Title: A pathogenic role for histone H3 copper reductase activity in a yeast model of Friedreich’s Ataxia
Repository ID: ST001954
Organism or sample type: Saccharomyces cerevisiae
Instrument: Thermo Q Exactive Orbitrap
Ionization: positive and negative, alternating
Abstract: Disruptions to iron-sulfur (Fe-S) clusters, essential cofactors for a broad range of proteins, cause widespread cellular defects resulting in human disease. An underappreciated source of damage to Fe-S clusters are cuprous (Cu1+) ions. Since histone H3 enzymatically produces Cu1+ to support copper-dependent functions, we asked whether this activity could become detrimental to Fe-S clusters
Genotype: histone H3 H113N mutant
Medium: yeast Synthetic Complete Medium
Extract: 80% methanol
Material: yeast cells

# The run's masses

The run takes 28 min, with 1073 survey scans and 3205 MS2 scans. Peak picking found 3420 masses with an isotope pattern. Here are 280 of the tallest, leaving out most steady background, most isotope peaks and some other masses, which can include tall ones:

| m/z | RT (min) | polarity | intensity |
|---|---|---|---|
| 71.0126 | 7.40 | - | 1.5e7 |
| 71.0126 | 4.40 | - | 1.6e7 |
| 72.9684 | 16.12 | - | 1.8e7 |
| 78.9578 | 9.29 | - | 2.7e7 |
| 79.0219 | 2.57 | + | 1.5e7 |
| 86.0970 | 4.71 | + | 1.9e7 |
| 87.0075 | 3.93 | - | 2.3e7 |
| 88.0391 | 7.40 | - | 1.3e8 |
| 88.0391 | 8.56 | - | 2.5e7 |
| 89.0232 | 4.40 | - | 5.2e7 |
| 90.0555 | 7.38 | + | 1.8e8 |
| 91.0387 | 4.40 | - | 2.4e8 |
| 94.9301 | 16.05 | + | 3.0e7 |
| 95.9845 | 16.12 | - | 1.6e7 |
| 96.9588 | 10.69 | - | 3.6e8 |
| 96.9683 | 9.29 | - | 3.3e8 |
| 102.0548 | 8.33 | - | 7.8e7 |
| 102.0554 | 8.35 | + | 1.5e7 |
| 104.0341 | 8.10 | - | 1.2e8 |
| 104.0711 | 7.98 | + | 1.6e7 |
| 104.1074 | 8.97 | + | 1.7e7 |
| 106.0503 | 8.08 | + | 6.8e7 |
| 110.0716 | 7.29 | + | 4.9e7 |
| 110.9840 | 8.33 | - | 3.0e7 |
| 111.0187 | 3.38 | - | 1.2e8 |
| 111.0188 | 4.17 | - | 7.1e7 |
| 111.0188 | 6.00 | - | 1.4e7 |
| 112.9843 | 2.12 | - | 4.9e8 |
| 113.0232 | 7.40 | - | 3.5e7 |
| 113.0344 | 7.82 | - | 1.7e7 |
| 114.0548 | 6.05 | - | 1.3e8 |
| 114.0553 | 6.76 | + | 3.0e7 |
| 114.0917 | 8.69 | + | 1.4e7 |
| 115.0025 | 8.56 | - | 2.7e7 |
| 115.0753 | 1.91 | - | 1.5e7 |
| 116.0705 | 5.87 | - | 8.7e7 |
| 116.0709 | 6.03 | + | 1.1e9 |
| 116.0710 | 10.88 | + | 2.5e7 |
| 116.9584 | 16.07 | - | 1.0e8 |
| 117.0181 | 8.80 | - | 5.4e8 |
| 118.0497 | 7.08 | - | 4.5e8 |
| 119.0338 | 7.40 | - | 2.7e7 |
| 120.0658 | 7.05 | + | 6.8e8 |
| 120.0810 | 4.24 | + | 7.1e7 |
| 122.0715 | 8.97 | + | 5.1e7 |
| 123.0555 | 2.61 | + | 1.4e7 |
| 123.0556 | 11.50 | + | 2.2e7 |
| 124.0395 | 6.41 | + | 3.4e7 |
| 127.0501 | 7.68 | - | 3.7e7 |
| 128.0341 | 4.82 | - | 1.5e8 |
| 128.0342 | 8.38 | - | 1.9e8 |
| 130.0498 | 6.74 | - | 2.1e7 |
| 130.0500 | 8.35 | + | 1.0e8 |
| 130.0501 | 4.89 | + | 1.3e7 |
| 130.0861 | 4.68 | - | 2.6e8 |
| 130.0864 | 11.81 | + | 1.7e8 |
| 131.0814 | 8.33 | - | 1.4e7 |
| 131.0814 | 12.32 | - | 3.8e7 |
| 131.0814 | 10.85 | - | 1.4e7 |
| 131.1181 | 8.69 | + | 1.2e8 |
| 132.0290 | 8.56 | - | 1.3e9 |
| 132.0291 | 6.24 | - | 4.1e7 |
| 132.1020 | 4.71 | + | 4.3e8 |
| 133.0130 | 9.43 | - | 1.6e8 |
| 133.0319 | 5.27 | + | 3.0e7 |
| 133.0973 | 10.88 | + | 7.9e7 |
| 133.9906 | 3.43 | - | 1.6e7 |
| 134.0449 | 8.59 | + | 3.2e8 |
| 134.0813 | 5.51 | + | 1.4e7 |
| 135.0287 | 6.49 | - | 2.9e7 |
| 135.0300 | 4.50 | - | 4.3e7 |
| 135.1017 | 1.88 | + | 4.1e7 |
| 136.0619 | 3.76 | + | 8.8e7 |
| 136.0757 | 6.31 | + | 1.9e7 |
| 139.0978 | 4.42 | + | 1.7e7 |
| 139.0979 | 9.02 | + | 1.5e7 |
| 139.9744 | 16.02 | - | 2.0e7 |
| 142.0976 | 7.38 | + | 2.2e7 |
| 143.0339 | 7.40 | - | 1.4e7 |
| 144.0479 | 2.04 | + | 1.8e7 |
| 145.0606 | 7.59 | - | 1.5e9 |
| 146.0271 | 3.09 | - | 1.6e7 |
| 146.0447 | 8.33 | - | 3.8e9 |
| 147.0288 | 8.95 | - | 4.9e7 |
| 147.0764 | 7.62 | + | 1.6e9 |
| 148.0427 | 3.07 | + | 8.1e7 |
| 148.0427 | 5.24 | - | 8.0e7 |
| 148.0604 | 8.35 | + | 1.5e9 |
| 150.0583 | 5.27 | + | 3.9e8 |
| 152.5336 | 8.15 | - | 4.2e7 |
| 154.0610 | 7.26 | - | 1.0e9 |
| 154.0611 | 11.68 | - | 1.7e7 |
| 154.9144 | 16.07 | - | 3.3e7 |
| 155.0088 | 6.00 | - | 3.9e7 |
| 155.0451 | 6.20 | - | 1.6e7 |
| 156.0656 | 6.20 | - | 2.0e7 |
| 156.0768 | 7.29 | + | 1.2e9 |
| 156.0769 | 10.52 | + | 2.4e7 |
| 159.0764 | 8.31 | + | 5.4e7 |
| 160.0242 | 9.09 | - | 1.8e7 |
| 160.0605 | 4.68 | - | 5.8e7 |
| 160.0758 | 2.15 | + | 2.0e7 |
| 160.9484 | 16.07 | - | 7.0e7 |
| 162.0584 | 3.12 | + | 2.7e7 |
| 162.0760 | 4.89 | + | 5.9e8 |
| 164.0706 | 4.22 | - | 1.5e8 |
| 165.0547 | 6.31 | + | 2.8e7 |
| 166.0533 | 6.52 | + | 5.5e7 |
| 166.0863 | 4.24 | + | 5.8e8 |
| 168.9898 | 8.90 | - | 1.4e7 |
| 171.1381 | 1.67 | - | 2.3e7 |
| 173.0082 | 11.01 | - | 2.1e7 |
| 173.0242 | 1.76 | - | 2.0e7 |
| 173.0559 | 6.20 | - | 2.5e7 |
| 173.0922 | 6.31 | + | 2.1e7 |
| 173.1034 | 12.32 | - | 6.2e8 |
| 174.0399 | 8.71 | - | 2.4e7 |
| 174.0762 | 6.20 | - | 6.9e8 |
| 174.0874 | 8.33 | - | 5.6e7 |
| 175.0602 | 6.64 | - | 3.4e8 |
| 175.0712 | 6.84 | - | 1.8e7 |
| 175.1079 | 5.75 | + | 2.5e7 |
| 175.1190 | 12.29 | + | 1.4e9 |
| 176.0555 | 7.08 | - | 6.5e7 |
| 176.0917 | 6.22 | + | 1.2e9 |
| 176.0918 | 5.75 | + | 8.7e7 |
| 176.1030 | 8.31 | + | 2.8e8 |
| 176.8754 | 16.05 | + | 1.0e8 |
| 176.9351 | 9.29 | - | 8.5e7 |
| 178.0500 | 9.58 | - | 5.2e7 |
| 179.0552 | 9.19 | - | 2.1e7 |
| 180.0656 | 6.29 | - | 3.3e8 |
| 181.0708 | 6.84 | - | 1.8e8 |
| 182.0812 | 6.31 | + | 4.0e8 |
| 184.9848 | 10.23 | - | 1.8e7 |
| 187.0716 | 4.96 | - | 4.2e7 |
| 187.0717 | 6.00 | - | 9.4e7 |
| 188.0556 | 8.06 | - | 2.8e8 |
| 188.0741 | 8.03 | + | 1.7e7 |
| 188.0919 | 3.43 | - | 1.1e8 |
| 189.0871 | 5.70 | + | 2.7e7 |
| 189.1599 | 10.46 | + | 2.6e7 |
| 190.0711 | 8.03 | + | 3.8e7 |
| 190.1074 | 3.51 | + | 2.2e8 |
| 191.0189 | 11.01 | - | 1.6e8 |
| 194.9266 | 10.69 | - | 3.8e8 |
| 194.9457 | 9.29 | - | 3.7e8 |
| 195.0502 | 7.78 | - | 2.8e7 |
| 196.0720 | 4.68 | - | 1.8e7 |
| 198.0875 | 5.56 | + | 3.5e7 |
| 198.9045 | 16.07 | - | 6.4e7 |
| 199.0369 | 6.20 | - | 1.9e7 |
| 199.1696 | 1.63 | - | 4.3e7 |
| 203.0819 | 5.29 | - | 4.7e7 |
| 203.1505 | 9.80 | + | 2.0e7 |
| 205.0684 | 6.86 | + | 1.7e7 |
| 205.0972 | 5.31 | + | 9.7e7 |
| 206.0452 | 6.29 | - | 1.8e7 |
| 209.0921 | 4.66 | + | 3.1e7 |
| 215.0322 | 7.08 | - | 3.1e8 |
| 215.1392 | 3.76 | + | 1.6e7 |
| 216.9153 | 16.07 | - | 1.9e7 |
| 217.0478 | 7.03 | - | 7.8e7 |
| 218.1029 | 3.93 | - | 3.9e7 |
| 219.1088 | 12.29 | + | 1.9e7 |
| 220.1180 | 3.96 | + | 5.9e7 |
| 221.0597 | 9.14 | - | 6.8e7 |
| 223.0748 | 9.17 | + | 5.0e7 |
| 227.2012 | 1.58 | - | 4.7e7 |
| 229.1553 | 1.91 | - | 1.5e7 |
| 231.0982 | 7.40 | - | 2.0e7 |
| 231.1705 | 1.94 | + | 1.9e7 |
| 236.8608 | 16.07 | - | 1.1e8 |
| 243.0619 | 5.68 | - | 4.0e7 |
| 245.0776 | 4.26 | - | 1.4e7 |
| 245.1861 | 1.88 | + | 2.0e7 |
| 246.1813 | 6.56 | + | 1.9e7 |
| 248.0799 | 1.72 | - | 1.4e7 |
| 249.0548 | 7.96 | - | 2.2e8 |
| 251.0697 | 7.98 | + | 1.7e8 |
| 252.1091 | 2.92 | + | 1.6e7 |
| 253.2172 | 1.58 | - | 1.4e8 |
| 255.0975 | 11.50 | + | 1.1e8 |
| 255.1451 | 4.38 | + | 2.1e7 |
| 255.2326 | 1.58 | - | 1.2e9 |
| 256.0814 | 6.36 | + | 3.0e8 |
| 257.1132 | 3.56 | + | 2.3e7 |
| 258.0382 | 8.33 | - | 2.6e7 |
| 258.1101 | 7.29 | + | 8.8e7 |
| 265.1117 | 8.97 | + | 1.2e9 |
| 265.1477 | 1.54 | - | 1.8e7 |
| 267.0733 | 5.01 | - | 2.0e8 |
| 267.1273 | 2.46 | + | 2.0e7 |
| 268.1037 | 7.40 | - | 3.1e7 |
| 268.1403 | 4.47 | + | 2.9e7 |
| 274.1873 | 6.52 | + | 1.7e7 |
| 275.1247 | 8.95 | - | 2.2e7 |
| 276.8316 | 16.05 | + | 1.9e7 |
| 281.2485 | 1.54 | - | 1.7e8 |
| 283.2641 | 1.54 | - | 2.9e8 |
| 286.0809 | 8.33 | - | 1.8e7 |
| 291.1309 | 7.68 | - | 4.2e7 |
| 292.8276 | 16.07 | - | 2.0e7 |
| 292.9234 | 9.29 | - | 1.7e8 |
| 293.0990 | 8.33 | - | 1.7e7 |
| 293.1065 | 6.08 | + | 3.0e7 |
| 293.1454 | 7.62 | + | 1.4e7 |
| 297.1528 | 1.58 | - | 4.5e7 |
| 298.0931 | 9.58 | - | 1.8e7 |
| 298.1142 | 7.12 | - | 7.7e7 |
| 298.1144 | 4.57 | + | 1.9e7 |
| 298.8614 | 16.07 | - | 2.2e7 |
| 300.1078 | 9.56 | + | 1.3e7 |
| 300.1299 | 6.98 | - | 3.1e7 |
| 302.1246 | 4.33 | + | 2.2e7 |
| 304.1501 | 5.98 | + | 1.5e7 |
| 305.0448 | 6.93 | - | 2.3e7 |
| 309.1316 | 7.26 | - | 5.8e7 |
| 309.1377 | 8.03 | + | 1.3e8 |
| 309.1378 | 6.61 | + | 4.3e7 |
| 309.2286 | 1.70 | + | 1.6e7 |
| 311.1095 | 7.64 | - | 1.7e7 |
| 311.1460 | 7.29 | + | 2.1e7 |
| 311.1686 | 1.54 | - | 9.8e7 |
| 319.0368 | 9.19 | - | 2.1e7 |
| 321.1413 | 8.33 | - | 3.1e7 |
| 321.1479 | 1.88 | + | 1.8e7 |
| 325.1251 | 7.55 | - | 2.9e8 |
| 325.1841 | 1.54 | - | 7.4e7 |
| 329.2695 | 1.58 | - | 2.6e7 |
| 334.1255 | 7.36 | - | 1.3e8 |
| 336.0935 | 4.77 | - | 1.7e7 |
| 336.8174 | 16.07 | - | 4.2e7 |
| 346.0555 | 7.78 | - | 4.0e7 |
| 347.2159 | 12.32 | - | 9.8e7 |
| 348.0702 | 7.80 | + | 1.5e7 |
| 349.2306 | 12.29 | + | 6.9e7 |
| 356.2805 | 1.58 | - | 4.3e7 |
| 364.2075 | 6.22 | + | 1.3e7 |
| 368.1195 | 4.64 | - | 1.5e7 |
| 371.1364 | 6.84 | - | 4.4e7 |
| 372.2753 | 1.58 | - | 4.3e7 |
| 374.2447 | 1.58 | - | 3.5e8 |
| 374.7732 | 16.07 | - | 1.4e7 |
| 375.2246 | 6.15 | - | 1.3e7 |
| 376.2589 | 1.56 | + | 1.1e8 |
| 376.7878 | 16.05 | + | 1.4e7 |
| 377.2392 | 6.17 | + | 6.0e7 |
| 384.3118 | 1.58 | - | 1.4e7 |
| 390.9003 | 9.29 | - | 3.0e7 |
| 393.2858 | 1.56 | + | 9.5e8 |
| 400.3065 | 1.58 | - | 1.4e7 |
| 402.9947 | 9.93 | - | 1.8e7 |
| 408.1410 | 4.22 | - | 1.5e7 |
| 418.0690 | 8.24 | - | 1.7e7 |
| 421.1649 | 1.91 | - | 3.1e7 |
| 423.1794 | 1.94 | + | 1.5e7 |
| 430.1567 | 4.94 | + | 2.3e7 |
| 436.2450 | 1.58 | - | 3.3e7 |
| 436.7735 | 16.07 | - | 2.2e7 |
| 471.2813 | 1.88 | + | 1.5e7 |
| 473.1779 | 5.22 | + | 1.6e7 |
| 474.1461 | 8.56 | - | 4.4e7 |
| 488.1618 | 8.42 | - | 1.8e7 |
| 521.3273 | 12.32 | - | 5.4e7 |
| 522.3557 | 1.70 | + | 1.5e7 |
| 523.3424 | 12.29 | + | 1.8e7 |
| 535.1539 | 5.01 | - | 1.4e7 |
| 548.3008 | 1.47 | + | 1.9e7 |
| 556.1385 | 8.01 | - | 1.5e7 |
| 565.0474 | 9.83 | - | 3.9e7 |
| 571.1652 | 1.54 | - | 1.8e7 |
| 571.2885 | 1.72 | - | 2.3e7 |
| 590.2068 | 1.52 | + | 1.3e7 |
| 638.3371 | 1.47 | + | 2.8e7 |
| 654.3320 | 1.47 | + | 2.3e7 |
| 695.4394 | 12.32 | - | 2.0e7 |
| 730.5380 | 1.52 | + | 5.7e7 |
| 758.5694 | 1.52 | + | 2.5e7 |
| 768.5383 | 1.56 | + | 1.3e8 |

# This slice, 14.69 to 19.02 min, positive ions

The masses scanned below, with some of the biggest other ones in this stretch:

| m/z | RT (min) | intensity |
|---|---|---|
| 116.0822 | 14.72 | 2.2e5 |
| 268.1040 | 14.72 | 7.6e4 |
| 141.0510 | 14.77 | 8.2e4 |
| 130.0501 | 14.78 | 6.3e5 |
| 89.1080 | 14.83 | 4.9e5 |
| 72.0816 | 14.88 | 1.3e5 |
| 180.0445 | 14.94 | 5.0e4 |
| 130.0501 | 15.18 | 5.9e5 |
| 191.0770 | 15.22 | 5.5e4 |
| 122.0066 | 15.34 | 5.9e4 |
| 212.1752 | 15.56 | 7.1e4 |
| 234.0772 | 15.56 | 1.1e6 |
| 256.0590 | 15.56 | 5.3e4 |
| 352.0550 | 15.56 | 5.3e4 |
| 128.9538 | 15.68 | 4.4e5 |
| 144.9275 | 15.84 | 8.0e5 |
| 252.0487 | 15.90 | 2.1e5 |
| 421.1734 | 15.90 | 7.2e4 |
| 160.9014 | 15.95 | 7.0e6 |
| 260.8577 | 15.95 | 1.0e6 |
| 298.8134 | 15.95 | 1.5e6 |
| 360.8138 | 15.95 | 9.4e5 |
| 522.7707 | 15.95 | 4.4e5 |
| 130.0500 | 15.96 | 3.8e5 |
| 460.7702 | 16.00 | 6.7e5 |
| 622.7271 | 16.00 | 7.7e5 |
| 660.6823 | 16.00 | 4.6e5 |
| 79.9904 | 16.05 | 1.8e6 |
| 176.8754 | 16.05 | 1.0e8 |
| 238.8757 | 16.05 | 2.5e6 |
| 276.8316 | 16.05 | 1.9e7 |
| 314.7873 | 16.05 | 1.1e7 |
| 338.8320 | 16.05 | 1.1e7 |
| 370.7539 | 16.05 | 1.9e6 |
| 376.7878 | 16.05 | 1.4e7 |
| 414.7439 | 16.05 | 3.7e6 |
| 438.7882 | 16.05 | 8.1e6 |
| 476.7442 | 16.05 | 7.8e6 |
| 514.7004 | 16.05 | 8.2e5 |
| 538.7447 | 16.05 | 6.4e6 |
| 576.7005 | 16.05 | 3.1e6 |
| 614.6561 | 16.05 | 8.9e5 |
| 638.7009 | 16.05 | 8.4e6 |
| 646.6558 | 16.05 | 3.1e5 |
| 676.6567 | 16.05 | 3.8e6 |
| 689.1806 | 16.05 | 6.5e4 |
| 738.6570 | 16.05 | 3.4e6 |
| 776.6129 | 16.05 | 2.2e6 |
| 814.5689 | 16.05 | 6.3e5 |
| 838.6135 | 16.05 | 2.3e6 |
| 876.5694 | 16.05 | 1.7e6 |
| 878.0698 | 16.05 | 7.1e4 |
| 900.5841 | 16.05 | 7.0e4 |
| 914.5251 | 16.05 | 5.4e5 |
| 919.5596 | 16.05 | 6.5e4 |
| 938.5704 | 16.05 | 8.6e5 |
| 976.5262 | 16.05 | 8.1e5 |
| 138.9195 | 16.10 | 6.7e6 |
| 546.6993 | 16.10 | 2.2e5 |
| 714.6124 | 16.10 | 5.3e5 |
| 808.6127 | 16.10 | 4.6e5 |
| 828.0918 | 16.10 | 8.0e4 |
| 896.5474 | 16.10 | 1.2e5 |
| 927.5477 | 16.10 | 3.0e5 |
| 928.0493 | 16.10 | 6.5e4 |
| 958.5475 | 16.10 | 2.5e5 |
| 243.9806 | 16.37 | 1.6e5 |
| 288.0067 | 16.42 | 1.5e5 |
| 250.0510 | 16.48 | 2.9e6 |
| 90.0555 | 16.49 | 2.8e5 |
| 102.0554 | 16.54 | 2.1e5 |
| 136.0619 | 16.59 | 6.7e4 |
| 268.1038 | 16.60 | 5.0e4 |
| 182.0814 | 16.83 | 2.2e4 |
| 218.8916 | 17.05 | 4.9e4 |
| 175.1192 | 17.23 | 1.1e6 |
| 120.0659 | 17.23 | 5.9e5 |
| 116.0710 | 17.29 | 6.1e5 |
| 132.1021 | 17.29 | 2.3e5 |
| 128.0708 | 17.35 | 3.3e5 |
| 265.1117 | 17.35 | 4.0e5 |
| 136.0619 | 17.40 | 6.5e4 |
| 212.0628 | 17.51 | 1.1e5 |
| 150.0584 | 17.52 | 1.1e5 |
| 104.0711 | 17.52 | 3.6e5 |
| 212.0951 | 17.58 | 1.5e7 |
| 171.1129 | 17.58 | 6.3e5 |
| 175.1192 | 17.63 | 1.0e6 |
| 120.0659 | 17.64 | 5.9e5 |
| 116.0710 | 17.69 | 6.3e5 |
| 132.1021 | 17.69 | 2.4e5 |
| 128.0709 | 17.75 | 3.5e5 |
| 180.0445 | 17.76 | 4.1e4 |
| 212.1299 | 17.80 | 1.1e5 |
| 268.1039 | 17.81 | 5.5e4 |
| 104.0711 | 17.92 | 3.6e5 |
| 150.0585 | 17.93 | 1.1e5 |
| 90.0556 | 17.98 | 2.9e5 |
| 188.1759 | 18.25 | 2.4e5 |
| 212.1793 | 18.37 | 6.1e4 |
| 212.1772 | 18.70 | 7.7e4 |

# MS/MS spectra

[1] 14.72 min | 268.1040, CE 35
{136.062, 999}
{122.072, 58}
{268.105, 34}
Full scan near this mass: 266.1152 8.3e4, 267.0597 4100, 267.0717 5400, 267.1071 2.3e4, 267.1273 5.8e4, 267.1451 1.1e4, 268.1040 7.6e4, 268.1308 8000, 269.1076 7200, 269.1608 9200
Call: Ion formula probably C10H14N5O4+.
Ranked candidates for C10H13N5O4 [M+H]+:
- 2-(hydroxymethyl)-5-(2-imino-1H-purin-9-yl)oxolane-3,4-diol, N=c1nc2c(c[nH]1)ncn2C1OC(CO)C(O)C1O (0.10)
- Adenosine, Nc1ncnc2c1ncn2C1OC(CO)C(O)C1O (0.07)
- Nc1nncc2c1ncn2C1OC(CO)C(O)C1O (0.04)
- 2-(6-aminopurin-9-yl)-5-methoxyoxolane-3,4-diol, COC1OC(n2cnc3c(N)ncnc32)C(O)C1O (0.04)
- not listed (0.75)

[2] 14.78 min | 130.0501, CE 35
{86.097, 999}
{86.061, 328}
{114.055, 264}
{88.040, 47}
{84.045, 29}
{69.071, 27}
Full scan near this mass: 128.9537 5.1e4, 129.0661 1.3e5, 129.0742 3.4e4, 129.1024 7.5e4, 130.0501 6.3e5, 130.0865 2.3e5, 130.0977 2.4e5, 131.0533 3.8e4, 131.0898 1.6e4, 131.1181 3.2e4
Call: Losses from the precursor: CO2 to 86.061. Ion formula probably C5H8NO3+. Some main peaks are unassigned, so the spectrum may be mixed.

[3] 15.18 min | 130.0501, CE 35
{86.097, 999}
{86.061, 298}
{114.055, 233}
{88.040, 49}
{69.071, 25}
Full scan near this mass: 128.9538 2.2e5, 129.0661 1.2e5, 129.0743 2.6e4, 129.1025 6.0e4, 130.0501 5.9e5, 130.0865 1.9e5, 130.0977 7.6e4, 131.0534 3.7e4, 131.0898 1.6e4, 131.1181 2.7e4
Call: Losses from the precursor: CO2 to 86.061. Ion formula probably C5H8NO3+. Some main peaks are unassigned, so the spectrum may be mixed.

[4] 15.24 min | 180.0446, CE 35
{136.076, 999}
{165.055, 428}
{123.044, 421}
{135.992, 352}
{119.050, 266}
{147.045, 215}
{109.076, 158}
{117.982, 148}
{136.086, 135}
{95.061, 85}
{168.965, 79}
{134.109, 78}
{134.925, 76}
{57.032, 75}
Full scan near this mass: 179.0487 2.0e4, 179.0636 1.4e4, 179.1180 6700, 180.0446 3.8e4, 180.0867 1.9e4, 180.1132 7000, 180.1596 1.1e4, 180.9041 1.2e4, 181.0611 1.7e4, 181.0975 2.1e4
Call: Not annotated. The spectrum may be mixed.

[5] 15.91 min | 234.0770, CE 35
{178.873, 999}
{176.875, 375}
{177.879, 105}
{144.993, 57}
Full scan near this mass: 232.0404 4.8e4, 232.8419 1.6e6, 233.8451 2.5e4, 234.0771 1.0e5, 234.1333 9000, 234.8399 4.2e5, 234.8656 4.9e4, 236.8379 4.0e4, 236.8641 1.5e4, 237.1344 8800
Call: Ion formula C7H17NNaO4S+; adduct and structure open. Another ion of the same compound would help confirm this. Some main peaks are unassigned, so the spectrum may be mixed.

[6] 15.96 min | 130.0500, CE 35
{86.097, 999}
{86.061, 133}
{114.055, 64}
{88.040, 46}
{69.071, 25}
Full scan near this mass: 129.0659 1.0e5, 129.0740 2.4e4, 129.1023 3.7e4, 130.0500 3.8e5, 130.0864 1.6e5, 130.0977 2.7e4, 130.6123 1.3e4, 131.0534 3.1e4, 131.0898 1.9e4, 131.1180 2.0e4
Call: Losses from the precursor: CO2 to 86.061. Ion formula probably C5H8NO3+. Some main peaks are unassigned, so the spectrum may be mixed.

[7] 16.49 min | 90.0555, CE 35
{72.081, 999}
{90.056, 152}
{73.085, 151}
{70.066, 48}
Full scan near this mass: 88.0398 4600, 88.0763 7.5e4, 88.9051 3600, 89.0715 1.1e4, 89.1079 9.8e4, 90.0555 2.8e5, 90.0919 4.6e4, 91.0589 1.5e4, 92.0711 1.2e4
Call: Ion formula C3H8NO2+; adduct and structure open. Some main peaks are unassigned, so the spectrum may be mixed.

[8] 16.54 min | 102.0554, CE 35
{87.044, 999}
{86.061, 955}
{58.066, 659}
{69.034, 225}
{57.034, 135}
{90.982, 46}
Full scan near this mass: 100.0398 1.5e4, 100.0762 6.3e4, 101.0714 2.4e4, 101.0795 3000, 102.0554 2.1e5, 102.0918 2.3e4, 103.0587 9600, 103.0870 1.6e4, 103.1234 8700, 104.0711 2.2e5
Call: Losses from the precursor: CO2 to 58.066, CH3NO to 57.034. Ion formula C4H8NO2+; adduct and structure open.

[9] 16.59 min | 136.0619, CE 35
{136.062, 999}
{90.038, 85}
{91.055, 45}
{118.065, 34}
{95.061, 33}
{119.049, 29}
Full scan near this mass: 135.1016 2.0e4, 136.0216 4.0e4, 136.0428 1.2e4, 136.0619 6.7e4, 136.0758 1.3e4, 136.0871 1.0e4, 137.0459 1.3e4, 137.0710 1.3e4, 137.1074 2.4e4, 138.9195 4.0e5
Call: Ion formula probably C5H6N5+. The spectrum may be mixed.

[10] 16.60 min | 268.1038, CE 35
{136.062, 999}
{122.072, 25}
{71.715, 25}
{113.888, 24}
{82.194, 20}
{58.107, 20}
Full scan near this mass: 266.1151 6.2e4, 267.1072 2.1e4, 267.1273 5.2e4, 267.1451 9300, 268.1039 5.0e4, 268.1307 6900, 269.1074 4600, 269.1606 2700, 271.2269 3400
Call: Losses from the precursor: C5H8O4 to 136.062. Ion formula C10H14N5O4+; adduct and structure open.

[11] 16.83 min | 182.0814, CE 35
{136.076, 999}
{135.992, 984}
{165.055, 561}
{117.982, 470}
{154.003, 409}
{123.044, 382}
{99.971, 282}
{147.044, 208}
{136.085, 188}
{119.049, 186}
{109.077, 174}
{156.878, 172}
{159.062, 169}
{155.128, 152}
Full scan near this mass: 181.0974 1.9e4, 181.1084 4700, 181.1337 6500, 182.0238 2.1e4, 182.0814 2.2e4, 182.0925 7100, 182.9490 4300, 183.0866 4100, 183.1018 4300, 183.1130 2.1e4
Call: Losses from the precursor: NH3 to 165.055, CH2O2 to 136.076. Ion C9H12NO3+, likely [M+H]+ of C9H11NO3; structure open. Some main peaks are unassigned, so the spectrum may be mixed. The spectrum may be mixed.

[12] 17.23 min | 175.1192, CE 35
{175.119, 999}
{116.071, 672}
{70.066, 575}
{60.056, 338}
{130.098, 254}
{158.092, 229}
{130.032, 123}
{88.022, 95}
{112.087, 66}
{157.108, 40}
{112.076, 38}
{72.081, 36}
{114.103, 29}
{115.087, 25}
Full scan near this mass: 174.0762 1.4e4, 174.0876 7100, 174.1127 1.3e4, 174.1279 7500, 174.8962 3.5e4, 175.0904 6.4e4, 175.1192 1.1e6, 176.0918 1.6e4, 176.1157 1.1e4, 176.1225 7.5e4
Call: Neutral formula C6H14N4O2 ([M+H]+); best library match Arginine, SMILES N=C(N)NCCCC(N)C(=O)O.

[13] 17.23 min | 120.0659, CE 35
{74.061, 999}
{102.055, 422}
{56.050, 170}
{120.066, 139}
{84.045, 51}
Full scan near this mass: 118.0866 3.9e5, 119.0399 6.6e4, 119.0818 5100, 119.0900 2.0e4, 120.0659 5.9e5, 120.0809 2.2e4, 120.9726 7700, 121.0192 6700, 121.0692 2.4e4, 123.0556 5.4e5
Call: Ion C4H10NO3+, likely [M+H]+ of C4H9NO3; structure open.

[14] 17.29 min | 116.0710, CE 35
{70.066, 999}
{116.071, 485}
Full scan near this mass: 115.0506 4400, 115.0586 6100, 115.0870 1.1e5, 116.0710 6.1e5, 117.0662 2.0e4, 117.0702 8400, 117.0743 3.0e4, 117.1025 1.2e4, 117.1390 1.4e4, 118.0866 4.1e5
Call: Ion formula C5H10NO2+; adduct and structure open. May be an in-source fragment.

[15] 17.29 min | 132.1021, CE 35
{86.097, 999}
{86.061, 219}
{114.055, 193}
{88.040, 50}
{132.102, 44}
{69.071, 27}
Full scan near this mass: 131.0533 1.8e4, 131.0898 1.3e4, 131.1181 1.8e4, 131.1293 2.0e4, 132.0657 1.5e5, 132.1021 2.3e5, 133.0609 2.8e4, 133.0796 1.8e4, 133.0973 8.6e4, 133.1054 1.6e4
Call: Ion C6H14NO2+, likely [M+H]+ of C6H13NO2; structure open.
Ranked candidates for C6H13NO2 [M+H]+:
- Leucine, CC(C)CC(N)C(=O)O (0.30)
- Isoleucine, CCC(C)C(N)C(=O)O (0.06)
- not listed (0.64)

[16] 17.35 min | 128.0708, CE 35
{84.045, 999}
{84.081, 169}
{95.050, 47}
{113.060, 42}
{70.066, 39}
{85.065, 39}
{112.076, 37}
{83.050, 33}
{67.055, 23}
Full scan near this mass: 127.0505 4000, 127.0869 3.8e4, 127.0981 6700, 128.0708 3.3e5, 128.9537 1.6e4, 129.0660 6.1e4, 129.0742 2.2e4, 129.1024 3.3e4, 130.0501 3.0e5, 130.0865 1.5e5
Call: Ion formula C6H10NO2+; adduct and structure open.

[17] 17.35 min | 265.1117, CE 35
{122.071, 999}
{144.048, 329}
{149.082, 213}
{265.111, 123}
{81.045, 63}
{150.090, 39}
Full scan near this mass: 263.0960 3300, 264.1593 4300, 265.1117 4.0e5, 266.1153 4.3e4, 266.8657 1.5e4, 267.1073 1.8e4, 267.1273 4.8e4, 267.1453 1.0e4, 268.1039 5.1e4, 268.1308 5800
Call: Ion formula C12H17N4OS+; adduct and structure open. Likely class: Diazines.

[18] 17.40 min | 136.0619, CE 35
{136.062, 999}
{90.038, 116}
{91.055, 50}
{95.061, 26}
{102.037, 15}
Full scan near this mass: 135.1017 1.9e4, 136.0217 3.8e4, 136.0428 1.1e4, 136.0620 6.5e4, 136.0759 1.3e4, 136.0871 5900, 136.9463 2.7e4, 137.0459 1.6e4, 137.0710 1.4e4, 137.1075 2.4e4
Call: Ion formula probably C5H6N5+. May be an in-source fragment. The spectrum may be mixed.

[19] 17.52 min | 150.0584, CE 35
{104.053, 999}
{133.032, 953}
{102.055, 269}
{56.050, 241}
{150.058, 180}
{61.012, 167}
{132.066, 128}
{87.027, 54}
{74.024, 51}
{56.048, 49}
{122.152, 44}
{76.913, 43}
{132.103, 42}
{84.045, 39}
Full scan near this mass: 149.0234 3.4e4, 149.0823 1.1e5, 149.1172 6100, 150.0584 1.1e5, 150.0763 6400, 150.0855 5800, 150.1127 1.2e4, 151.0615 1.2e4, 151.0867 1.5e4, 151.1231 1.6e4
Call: Methionine, C5H11NO2S, [M+H]+, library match (level 2). SMILES CSCCC(N)C(=O)O

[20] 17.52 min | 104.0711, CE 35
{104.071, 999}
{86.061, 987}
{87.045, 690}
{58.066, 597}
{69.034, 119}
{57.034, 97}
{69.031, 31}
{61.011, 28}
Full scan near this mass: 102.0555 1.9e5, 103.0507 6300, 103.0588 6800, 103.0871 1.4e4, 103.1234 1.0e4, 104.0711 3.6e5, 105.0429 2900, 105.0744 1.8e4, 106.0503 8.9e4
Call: Ion C4H10NO2+, likely [M+H]+ of C4H9NO2; structure open.
Ranked candidates for C4H9NO2 [M+H]+:
- gamma-Aminobutyric acid, NCCCC(=O)O (0.19)
- not listed (0.81)

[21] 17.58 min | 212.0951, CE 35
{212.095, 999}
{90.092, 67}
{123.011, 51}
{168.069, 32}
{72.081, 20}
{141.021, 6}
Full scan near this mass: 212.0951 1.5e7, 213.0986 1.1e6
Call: Ion formula C7H18NO4S+; adduct and structure open. Likely class: Organic sulfonic acids and derivatives.

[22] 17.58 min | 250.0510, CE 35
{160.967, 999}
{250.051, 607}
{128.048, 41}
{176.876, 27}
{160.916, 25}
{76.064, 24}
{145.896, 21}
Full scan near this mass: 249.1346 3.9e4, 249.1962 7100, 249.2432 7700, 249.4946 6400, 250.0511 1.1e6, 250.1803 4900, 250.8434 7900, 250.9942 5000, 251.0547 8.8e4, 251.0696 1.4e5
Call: Ion formula C7H17KNO4S+; adduct and structure open. Another ion of the same compound would help confirm this.

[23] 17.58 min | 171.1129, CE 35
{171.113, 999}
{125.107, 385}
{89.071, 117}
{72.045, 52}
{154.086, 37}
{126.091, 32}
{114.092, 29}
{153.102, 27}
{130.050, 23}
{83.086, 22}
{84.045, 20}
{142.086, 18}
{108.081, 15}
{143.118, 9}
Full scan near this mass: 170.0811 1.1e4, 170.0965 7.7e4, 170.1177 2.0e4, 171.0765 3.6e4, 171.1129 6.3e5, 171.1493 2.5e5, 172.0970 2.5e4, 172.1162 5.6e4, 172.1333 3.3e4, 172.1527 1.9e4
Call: Ion formula C8H15N2O2+; adduct and structure open.

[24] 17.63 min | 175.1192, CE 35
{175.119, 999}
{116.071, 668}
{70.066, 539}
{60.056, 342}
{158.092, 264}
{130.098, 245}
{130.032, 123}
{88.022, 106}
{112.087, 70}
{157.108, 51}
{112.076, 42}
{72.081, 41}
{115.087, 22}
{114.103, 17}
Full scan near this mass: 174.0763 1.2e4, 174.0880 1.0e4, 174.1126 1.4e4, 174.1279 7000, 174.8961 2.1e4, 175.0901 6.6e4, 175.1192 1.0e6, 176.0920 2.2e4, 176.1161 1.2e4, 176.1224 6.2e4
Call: Putatively Arginine (C6H14N4O2, [M+H]+): N=C(N)NCCCC(N)C(=O)O

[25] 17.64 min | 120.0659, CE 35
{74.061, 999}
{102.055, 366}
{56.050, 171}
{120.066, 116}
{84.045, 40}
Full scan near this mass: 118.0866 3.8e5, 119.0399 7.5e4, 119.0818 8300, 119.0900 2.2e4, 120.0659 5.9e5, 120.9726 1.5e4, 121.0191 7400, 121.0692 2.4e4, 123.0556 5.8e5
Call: Ion C4H10NO3+, likely [M+H]+ of C4H9NO3; structure open. Likely class: Carboxylic acids and derivatives.

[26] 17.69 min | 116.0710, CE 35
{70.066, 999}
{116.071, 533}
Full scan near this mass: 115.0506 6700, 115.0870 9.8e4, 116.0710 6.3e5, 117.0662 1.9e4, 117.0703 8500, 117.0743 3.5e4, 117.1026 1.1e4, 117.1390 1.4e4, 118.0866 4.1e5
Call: Ion formula C5H10NO2+; adduct and structure open. May be an in-source fragment.

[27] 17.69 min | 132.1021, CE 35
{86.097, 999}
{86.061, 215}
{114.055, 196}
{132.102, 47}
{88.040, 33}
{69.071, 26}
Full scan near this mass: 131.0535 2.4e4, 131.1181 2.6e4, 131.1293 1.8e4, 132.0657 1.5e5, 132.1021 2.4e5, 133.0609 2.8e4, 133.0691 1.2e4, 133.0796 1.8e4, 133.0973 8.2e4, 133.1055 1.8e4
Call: Losses from the precursor: CH2O2 to 86.097, C2H6O to 86.061. [M+H]+ of C6H13NO2; a weak lead is Isoleucine, CCC(C)C(N)C(=O)O or something close to it.

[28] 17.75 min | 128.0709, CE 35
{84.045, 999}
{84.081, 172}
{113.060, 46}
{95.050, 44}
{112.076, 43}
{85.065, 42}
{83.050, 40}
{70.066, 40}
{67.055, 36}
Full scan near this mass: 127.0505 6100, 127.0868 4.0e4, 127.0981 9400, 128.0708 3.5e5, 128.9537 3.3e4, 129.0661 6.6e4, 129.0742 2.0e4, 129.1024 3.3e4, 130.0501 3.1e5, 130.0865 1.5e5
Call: Ion formula C6H10NO2+; adduct and structure open.

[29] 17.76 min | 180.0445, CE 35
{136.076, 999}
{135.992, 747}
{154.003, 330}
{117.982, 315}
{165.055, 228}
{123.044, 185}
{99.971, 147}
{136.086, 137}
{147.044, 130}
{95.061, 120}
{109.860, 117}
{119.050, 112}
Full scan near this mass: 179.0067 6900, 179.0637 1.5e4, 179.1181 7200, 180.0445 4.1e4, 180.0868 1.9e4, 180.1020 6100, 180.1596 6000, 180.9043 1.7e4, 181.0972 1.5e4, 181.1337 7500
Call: Not annotated. The spectrum may be mixed.

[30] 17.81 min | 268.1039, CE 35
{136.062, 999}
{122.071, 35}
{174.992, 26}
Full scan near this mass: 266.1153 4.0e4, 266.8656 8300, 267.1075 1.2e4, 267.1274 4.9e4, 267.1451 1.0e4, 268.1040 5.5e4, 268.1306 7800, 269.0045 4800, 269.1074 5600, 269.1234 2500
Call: Ion formula C10H14N5O4+; adduct and structure open.

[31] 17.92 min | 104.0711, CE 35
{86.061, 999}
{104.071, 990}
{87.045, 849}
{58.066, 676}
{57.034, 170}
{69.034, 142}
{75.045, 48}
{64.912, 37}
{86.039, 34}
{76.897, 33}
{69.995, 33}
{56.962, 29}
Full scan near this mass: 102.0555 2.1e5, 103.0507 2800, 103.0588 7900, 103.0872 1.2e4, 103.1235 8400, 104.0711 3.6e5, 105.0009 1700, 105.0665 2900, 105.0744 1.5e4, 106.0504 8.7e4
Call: Ion C4H10NO2+, likely [M+H]+ of C4H9NO2; structure open.
Ranked candidates for C4H9NO2 [M+H]+:
- gamma-Aminobutyric acid, NCCCC(=O)O (0.36)
- not listed (0.64)

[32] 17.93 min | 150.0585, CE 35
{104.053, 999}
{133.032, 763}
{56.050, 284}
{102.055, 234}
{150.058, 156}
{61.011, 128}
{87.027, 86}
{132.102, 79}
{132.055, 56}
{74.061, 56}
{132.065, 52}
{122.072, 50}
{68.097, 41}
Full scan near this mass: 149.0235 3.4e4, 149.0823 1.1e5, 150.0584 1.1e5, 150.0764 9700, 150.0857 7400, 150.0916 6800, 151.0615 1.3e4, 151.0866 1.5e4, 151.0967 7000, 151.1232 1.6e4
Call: Level 2: Methionine | C5H11NO2S | [M+H]+ | O=C(O)C(N)CCSC No standard was run, so an isomer is possible.

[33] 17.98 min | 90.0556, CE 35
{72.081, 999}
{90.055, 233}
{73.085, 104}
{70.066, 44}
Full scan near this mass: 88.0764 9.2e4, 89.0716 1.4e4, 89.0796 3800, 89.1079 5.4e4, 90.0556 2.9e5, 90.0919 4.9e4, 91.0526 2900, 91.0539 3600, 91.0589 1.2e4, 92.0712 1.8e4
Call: Ion formula C3H8NO2+; adduct and structure open. Some main peaks are unassigned, so the spectrum may be mixed.

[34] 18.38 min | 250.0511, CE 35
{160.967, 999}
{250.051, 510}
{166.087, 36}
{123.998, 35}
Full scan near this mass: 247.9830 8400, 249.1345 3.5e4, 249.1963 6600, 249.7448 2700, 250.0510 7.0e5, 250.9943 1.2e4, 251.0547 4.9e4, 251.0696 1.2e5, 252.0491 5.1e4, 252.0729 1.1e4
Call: Ion formula C7H17KNO4S+; adduct and structure open. Another ion of the same compound would help confirm this.

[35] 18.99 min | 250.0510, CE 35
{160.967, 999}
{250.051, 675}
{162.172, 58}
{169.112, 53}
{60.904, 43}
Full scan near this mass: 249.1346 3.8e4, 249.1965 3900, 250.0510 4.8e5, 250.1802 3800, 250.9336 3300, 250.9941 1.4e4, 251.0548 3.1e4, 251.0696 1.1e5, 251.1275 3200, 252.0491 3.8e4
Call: Ion formula C7H17KNO4S+; adduct and structure open. Another ion of the same compound would help confirm this.

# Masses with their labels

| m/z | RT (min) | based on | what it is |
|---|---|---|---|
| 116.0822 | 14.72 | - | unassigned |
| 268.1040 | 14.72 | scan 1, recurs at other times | tentatively C10H14N5O4+ (perhaps background, or a peak's tail) |
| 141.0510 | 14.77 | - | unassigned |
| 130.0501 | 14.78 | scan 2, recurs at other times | tentatively C5H8NO3+ (the spectrum may be mixed) (perhaps background, or a peak's tail) |
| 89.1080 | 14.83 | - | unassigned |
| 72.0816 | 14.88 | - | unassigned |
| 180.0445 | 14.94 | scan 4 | unassigned |
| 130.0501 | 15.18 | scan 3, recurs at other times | tentatively C5H8NO3+ (the spectrum may be mixed) (perhaps background, or a peak's tail) |
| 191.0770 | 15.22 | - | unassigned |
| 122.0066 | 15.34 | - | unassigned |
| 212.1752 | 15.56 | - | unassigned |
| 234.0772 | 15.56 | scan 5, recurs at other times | probably C7H17NNaO4S+ (the spectrum may be mixed) (perhaps background, or a peak's tail) |
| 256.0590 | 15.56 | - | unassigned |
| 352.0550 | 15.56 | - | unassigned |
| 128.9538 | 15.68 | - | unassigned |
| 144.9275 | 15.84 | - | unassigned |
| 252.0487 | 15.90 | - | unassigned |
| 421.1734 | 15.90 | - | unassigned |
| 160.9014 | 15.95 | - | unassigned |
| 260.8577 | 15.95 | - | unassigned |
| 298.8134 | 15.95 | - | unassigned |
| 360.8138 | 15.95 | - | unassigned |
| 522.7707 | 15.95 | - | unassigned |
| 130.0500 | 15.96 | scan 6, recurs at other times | tentatively C5H8NO3+ (the spectrum may be mixed) (perhaps background, or a peak's tail) |
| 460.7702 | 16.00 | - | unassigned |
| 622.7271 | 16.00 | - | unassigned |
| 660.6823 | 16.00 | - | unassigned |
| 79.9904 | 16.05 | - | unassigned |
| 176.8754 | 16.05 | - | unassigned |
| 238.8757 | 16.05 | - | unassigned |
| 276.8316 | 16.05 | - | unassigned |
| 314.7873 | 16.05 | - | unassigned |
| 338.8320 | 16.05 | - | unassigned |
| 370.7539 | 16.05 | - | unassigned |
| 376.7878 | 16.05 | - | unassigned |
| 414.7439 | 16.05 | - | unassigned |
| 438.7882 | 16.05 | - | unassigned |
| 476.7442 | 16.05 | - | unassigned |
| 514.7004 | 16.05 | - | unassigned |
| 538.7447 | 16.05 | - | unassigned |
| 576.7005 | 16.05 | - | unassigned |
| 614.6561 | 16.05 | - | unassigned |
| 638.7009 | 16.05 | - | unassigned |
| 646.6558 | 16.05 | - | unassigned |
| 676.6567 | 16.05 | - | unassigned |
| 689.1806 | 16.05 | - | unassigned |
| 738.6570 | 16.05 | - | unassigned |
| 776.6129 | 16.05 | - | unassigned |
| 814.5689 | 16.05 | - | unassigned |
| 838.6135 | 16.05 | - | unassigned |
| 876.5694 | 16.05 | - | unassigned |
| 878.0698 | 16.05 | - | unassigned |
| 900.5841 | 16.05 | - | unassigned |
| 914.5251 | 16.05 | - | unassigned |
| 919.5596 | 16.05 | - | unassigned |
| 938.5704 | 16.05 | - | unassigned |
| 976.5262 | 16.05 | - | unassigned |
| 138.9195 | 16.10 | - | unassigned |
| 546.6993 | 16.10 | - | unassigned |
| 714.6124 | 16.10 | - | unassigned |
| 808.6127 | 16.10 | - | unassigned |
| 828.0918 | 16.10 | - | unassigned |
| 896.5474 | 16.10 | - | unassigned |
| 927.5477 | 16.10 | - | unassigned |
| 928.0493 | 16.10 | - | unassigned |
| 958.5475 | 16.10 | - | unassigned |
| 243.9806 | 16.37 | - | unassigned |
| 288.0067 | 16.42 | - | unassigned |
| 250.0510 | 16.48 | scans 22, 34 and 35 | probably C7H17KNO4S+ |
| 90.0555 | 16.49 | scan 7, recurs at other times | probably C3H8NO2+ (the spectrum may be mixed) (perhaps background, or a peak's tail) |
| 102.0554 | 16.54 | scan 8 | probably C4H8NO2+ |
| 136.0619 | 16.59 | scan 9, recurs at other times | tentatively C5H6N5+ (the spectrum may be mixed) (perhaps background, or a peak's tail) |
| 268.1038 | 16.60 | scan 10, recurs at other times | C10H14N5O4+ (perhaps background, or a peak's tail) |
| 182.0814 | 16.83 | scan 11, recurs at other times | probably C9H11NO3 [M+H]+ (the spectrum may be mixed) (perhaps background, or a peak's tail) |
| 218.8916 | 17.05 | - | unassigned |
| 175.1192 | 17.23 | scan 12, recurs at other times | putatively Arginine, C6H14N4O2 [M+H]+ (perhaps background, or a peak's tail) |
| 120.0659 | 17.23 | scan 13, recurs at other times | probably C4H9NO3 [M+H]+ (perhaps background, or a peak's tail) |
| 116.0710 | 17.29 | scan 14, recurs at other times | C5H10NO2+ (perhaps background, or a peak's tail) |
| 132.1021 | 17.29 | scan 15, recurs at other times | probably C6H13NO2 [M+H]+ (perhaps background, or a peak's tail) |
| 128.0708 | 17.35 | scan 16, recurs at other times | C6H10NO2+ (perhaps background, or a peak's tail) |
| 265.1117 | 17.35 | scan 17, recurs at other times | C12H17N4OS+ (perhaps background, or a peak's tail) |
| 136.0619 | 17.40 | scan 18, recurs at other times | tentatively C5H6N5+ (the spectrum may be mixed) (perhaps background, or a peak's tail) |
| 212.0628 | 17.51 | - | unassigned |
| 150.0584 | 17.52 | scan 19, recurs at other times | putatively Methionine, C5H11NO2S [M+H]+ (perhaps background, or a peak's tail) |
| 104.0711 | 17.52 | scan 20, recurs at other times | probably C4H9NO2 [M+H]+ (perhaps background, or a peak's tail) |
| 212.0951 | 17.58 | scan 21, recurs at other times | C7H18NO4S+ (perhaps background, or a peak's tail) |
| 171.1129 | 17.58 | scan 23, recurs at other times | C8H15N2O2+ (perhaps background, or a peak's tail) |
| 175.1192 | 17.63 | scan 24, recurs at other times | putatively Arginine, C6H14N4O2 [M+H]+ (perhaps background, or a peak's tail) |
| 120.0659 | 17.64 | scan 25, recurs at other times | probably C4H9NO3 [M+H]+ (perhaps background, or a peak's tail) |
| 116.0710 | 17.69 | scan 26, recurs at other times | probably C5H10NO2+ (perhaps background, or a peak's tail) |
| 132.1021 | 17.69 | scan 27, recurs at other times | tentatively Isoleucine or an isomer, C6H13NO2 [M+H]+ (perhaps background, or a peak's tail) |
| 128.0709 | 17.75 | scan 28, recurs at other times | C6H10NO2+ (perhaps background, or a peak's tail) |
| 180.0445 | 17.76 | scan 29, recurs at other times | unassigned (perhaps background, or a peak's tail) |
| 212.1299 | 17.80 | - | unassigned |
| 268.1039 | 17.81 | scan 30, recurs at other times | C10H14N5O4+ (perhaps background, or a peak's tail) |
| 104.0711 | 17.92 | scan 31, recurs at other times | probably C4H9NO2 [M+H]+ (perhaps background, or a peak's tail) |
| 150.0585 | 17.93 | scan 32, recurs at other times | putatively Methionine, C5H11NO2S [M+H]+ (perhaps background, or a peak's tail) |
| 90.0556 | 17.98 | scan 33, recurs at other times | probably C3H8NO2+ (the spectrum may be mixed) (perhaps background, or a peak's tail) |
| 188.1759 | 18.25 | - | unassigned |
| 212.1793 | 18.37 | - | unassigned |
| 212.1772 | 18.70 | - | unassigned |